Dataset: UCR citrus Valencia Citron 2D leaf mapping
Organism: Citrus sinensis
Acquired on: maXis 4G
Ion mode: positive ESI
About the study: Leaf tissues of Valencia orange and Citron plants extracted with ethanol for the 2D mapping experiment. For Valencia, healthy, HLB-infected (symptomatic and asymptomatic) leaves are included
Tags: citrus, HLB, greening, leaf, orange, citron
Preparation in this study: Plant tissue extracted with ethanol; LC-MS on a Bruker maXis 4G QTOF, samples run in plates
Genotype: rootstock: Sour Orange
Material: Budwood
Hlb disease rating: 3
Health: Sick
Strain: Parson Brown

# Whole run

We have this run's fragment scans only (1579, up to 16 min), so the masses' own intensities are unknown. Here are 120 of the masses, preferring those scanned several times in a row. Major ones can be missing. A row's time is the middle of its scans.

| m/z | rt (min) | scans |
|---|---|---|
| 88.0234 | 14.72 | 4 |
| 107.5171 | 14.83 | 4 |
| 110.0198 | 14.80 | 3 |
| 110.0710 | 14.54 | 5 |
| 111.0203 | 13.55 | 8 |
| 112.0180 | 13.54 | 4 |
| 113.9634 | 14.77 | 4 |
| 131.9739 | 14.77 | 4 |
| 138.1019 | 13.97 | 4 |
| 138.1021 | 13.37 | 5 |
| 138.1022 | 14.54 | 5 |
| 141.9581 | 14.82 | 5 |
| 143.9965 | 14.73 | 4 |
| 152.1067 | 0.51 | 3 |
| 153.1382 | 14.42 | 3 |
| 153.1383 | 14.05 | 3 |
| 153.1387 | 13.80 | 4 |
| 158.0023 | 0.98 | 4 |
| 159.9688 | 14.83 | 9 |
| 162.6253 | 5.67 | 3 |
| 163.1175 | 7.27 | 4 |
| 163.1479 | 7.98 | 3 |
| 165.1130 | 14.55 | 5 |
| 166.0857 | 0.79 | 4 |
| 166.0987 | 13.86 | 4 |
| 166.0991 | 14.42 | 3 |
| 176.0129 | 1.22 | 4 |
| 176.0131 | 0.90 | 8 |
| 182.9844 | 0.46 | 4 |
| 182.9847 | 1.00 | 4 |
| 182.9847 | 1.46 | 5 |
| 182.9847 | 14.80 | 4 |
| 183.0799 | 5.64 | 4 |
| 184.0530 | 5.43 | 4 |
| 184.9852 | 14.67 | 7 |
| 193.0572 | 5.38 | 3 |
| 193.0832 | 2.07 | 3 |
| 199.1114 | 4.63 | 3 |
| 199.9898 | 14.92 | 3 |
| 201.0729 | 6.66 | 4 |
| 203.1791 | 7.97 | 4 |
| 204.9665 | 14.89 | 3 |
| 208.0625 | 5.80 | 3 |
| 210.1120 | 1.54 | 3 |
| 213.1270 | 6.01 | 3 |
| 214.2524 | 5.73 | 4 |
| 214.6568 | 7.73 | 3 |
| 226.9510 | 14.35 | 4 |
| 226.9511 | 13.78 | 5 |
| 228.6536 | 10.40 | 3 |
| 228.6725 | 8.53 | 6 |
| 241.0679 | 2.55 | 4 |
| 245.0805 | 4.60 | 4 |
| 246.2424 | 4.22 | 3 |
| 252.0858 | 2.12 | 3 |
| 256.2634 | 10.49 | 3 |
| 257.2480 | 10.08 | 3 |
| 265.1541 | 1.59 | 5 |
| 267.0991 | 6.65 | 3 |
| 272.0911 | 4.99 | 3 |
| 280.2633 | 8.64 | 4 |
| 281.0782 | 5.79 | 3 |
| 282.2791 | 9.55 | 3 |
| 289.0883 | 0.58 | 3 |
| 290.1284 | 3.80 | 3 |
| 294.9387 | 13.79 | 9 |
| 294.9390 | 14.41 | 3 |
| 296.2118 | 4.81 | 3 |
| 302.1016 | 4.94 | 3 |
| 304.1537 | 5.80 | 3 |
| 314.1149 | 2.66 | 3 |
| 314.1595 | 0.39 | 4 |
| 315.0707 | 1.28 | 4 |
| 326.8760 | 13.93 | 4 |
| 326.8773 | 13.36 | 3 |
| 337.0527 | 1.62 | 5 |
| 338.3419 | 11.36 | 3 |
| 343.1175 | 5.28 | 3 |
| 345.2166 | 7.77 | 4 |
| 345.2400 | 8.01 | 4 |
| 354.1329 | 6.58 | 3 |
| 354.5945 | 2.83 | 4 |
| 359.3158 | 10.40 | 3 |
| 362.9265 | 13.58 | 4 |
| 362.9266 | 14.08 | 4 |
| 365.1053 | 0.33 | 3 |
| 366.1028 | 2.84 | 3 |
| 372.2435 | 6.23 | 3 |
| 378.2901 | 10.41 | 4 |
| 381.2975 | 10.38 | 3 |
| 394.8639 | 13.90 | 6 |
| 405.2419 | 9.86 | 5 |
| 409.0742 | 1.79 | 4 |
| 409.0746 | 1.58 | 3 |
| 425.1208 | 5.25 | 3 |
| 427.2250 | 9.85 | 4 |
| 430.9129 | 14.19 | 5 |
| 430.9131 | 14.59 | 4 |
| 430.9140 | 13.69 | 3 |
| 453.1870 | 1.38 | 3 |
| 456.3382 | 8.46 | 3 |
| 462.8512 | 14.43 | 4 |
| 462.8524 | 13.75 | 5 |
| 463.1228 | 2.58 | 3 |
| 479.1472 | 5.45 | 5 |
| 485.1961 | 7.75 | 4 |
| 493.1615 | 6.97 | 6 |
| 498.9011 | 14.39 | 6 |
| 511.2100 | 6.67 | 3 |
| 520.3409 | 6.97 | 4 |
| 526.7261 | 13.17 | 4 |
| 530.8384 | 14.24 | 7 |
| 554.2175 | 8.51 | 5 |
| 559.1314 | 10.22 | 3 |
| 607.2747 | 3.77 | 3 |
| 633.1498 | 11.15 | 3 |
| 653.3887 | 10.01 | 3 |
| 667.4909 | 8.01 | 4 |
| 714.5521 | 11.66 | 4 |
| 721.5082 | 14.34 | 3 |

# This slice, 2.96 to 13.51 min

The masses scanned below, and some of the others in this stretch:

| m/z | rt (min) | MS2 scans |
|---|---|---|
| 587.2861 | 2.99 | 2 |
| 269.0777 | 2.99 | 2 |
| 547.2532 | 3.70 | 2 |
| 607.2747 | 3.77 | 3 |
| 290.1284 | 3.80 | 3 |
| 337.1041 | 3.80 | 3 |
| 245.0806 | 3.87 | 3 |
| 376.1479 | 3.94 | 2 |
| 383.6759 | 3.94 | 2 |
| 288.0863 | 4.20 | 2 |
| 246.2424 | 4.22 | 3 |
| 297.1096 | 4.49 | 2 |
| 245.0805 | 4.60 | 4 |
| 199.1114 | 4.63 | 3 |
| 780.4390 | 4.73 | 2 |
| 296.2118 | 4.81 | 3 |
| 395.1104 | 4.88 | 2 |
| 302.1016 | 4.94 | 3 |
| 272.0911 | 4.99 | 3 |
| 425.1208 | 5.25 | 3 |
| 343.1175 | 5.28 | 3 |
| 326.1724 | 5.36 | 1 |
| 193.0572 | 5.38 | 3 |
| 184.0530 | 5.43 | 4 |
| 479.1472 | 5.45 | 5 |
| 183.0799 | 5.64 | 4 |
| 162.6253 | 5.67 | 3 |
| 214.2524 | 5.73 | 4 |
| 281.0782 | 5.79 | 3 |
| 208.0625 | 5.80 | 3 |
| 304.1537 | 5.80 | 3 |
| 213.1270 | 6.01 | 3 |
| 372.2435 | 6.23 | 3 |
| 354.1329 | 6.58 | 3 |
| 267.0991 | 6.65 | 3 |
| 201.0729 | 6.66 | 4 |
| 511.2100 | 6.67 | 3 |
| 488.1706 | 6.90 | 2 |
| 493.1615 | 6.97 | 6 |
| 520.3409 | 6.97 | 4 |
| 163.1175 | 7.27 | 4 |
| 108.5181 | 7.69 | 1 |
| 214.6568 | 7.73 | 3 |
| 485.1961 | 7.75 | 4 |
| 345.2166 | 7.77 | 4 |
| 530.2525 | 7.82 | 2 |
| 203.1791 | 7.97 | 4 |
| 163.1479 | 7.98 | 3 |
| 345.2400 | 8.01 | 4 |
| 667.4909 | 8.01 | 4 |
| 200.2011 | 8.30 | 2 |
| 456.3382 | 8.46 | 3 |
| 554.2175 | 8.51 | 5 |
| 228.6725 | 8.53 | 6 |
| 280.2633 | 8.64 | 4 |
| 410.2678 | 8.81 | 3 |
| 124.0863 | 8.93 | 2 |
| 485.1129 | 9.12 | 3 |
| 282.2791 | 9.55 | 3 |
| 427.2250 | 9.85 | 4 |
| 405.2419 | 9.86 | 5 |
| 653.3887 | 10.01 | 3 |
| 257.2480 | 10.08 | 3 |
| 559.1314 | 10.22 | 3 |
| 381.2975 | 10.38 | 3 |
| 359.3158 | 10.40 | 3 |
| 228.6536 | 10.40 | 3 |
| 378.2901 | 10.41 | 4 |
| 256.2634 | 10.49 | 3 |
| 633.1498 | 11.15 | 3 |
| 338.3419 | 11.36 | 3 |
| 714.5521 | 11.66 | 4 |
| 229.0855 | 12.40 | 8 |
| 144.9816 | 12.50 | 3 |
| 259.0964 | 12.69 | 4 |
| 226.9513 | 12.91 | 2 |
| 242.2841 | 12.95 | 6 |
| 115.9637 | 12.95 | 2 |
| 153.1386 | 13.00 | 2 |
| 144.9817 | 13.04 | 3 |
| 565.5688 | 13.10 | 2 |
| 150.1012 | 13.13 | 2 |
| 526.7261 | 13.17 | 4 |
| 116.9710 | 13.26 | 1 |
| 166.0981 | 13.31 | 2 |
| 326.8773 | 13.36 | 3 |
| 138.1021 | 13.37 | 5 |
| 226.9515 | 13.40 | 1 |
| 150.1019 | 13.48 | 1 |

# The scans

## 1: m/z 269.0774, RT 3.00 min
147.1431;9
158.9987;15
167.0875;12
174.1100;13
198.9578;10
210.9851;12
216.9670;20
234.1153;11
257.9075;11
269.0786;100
Ion formula probably C14H14NaO4+. Another ion of the same compound would help confirm this.

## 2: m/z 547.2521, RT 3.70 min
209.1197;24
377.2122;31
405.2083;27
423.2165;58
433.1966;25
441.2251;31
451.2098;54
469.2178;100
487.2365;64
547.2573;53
Ion formula probably C29H39O10+.
Peak formulas, by exact mass: 547.2573 = C29H39O10+ (precursor) | 469.2178 = C27H33O7+ loss of C2H6O3 | 451.2098 = C27H31O6+ | 441.2251 = C26H33O6+ | 433.1966 = C27H29O5+ | 423.2165 = C26H31O5+ | 405.2083 = C19H33O9+

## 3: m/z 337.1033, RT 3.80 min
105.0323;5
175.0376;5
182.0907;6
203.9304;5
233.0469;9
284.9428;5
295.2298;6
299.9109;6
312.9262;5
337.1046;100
Ion formula probably C18H18NaO5+. Another ion of the same compound would help confirm this.

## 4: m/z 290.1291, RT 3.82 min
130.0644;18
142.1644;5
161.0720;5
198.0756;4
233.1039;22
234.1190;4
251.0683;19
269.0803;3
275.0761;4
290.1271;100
The ion is C18H16N3O+. A better scan would help confirm this.

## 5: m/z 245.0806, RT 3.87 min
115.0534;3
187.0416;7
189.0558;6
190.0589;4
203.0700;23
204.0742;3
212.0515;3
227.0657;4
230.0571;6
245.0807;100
The ion is C14H13O4+. A better scan would help confirm this.
Chance of each structure for C14H12O4 [M+H]+: Suberenone, COc1cc2oc(=O)ccc2cc1C=CC(C)=O: 0.22 | 7-methoxy-8-[(E)-3-oxobut-1-enyl]chromen-2-one, COc1ccc2ccc(=O)oc2c1C=CC(C)=O: 0.06 | 6-acetyl-5-hydroxy-2,7-dimethylnaphthalene-1,4-dione, CC(=O)c1c(C)cc2c(c1O)C(=O)C=C(C)C2=O: 0.04 | not listed: 0.68
Peak formulas, by exact mass: 245.0807 = C14H13O4+ (precursor) | 203.0700 = C12H11O3+ loss of C2H2O | 115.0534 = C9H7+

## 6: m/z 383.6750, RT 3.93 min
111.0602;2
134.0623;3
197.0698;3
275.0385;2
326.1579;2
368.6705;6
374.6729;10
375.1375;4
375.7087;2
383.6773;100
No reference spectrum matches. No formula scored well.

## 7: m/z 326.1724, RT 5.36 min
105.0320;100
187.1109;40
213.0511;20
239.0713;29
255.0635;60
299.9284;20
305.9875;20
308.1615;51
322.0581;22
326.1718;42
The ion is C20H24NO3+. A better scan would help confirm this. Much of the strong signal is not assigned to this ion.

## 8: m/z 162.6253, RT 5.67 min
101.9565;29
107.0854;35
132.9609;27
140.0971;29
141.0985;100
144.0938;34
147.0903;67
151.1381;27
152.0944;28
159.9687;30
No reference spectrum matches. No formula scored well.

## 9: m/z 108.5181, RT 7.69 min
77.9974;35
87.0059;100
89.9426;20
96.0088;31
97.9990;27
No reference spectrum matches. No formula scored well.

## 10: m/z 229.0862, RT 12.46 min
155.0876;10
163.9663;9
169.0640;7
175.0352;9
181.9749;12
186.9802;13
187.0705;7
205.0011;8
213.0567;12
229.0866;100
Ion formula probably C14H13O3+.

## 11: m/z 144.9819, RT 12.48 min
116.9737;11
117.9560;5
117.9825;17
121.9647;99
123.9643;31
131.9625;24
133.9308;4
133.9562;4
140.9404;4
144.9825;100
Likely inorganic or metal-containing ion.

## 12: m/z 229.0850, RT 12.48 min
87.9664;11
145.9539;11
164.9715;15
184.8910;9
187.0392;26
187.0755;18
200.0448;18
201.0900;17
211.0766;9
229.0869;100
The ion is C14H13O3+.

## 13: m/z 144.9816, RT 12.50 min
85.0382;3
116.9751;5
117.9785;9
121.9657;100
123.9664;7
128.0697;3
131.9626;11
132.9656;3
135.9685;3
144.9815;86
Likely inorganic or metal-containing ion.

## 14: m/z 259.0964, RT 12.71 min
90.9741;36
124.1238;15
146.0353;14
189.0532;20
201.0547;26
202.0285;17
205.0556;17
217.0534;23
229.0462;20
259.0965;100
Ion formula probably C15H15O4+.

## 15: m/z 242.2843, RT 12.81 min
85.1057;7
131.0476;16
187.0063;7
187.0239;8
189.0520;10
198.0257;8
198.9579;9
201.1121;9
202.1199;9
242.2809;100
Ion formula probably C16H36N+.

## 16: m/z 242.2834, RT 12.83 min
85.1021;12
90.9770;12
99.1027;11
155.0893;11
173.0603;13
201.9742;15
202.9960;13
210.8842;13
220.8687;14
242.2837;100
Ion formula probably C16H36N+. A better scan would help confirm this.

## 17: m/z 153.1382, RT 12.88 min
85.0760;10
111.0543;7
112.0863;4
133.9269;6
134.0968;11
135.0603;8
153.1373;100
Ion formula probably C9H17N2+.

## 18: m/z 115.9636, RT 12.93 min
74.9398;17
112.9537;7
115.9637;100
Likely inorganic or metal-containing ion. A better scan would help confirm this.

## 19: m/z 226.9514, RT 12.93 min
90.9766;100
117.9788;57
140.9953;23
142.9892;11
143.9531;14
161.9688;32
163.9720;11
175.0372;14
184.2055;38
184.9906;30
Likely salt cluster ion. A better scan would help confirm this.

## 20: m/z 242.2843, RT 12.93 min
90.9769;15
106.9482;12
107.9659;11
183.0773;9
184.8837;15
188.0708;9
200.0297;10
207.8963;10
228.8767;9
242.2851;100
Ion formula probably C16H36N+.

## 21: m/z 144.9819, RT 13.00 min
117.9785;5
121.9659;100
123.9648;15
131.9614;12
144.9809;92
Likely inorganic or metal-containing ion.

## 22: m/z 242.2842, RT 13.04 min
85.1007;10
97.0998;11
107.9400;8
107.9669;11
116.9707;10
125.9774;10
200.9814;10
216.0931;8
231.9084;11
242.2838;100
Ion formula probably C16H36N+.

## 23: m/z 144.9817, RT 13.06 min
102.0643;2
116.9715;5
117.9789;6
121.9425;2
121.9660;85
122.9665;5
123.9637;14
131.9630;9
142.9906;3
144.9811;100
Likely inorganic or metal-containing ion.

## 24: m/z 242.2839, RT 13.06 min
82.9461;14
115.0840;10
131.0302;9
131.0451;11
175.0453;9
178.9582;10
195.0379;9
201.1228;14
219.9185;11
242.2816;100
Ion formula probably C16H36N+.

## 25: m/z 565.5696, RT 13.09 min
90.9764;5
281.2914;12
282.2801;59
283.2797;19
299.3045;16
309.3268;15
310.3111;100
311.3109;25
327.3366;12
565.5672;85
[M+H]+ of C36H72N2O2; probably N-[2-(hexadecanoylamino)ethyl]octadecanamide, CCCCCCCCCCCCCCCCCC(=O)NCCNC(=O)CCCCCCCCCCCCCCC or a near isomer.
Peak formulas, by exact mass: 565.5672 = C36H73N2O2+ (precursor) | 327.3366 = C20H43N2O+ | 310.3111 = C20H40NO+ | 309.3268 = C20H41N2+ | 299.3045 = C18H39N2O+ | 282.2801 = C18H36NO+

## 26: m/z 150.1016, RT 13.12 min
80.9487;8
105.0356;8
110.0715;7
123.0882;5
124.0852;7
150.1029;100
Ion formula probably C8H12N3+. A better scan would help confirm this.

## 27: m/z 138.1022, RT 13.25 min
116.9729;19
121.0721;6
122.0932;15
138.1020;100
Ion formula probably C7H12N3+.

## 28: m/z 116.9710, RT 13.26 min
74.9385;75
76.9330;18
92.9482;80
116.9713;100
Likely inorganic or metal-containing ion. A better scan would help confirm this.

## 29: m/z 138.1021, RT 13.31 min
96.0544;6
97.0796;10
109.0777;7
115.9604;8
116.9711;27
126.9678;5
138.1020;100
The ion is C7H12N3+. A better scan would help confirm this.

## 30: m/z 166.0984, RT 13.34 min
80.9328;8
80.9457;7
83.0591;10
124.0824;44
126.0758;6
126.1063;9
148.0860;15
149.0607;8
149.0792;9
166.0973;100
Ion formula probably C8H12N3O+. A better scan would help confirm this.

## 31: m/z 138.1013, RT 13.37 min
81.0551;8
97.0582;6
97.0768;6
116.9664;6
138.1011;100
Ion formula probably C7H12N3+. A better scan would help confirm this.

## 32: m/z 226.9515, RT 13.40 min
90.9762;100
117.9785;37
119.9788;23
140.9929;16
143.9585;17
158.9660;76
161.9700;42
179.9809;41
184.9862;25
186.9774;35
Likely salt cluster ion. A better scan would help confirm this.

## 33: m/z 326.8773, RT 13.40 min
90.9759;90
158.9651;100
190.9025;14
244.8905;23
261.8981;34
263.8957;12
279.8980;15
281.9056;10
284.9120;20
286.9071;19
Likely inorganic or metal-containing ion. A better scan would help confirm this.

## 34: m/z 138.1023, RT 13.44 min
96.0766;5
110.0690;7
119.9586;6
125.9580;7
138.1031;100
C7H12N3+; most likely C7H11N3 as [M+H]+. No structure assigned.

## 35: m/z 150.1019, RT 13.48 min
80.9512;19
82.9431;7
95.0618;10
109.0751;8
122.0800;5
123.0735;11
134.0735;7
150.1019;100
The ion is C8H12N3+. A better scan would help confirm this.

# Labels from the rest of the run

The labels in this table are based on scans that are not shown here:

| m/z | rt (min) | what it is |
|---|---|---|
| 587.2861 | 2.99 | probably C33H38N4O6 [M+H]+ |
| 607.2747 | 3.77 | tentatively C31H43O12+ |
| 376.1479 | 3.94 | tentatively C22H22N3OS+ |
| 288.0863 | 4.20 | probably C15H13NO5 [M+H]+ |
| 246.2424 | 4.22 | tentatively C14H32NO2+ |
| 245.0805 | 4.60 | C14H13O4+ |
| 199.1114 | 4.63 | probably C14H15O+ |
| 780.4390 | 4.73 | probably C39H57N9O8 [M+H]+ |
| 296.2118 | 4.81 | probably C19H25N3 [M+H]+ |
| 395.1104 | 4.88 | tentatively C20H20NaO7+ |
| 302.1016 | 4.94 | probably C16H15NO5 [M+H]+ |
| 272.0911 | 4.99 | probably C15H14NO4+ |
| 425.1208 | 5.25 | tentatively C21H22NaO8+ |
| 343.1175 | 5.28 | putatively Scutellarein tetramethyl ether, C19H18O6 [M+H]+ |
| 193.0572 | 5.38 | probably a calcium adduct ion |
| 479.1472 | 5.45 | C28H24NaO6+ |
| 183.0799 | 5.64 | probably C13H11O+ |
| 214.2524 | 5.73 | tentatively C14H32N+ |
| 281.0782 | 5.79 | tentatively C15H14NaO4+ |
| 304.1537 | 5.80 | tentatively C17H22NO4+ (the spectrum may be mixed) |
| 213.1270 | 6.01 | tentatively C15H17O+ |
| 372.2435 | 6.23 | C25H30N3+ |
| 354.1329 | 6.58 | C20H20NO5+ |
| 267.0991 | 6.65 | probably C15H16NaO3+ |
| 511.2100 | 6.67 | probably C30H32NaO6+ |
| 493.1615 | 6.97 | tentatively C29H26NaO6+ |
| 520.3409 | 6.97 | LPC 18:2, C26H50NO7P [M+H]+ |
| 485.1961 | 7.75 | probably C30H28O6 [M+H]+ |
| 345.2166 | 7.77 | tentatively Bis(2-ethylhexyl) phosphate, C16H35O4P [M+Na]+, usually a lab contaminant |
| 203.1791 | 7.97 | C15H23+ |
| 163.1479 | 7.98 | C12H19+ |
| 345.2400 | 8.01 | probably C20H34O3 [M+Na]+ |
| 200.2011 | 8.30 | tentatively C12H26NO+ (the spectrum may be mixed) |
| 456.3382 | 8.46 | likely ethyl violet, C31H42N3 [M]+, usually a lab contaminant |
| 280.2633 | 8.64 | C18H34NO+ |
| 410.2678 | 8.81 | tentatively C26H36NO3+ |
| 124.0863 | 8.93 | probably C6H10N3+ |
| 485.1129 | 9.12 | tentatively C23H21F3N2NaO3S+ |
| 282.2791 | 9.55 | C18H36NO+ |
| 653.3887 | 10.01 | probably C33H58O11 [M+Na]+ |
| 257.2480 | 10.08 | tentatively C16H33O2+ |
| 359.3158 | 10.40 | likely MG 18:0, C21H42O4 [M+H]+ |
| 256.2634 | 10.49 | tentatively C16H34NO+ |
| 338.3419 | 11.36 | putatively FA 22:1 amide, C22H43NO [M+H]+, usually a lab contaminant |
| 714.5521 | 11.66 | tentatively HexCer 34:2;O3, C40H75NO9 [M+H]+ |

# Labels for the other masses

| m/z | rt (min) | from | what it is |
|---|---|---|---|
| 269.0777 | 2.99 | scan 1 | tentatively C14H14NaO4+ |
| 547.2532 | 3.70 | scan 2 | tentatively C29H39O10+ |
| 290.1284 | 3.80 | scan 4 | probably C18H16N3O+ |
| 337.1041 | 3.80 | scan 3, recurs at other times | tentatively C18H18NaO5+ (perhaps background, or a peak's tail) |
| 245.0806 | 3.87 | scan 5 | probably C14H13O4+ |
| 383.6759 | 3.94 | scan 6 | unlabelled |
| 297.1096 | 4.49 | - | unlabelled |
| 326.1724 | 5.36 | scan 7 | probably C20H24NO3+ (the spectrum may be mixed) |
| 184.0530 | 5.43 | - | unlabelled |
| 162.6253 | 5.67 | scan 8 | unlabelled |
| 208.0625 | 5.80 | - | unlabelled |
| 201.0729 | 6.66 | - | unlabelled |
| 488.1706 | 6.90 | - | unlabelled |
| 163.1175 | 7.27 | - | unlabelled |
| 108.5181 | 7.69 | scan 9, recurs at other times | unlabelled (perhaps background, or a peak's tail) |
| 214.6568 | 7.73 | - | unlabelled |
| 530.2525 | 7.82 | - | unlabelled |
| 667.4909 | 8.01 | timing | probably [2M+Na]+ of the molecule that gives 345.2400 (C20H34O3) |
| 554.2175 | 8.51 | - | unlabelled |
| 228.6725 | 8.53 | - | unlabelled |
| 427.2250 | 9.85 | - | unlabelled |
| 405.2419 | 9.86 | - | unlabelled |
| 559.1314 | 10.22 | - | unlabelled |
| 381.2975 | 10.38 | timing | probably [M+Na]+ of the molecule that gives 359.3158 (likely MG 18:0) |
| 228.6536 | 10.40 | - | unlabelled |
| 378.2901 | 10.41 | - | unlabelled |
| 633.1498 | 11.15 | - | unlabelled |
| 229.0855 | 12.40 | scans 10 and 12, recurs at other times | tentatively C14H13O3+ (perhaps background, or a peak's tail) |
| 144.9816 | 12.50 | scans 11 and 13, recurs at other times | probably an inorganic or metal-containing ion (perhaps background, or a peak's tail) |
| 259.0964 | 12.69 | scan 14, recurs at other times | tentatively C15H15O4+ (perhaps background, or a peak's tail) |
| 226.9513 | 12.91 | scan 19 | probably a salt cluster ion |
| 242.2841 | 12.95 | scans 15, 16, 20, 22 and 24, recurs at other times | tentatively C16H36N+ (perhaps background, or a peak's tail) |
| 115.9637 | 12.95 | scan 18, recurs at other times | probably an inorganic or metal-containing ion (perhaps background, or a peak's tail) |
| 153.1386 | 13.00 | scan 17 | tentatively C9H17N2+ |
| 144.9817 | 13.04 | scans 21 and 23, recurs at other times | probably an inorganic or metal-containing ion (perhaps background, or a peak's tail) |
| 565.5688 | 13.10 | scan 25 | likely N-[2-(hexadecanoylamino)ethyl]octadecanamide or an isomer, C36H72N2O2 [M+H]+, usually a lab contaminant |
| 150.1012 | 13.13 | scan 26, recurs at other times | tentatively C8H12N3+ (perhaps background, or a peak's tail) |
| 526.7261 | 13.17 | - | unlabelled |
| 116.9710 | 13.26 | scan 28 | probably an inorganic or metal-containing ion |
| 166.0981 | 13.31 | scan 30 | tentatively C8H12N3O+ |
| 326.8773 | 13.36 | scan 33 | probably an inorganic or metal-containing ion |
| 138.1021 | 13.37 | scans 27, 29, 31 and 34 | probably C7H11N3 [M+H]+ |
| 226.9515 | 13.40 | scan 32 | probably a salt cluster ion |
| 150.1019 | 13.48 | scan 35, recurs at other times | probably C8H12N3+ (perhaps background, or a peak's tail) |

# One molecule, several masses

- At 8.01 min, 2 masses probably come from one molecule, C20H34O3: 345.2400 [M+Na]+ and 667.4909 [2M+Na]+.
- At 10.40 min, 2 masses probably come from one molecule, likely MG 18:0 (C21H42O4): 359.3158 [M+H]+ and 381.2975 [M+Na]+.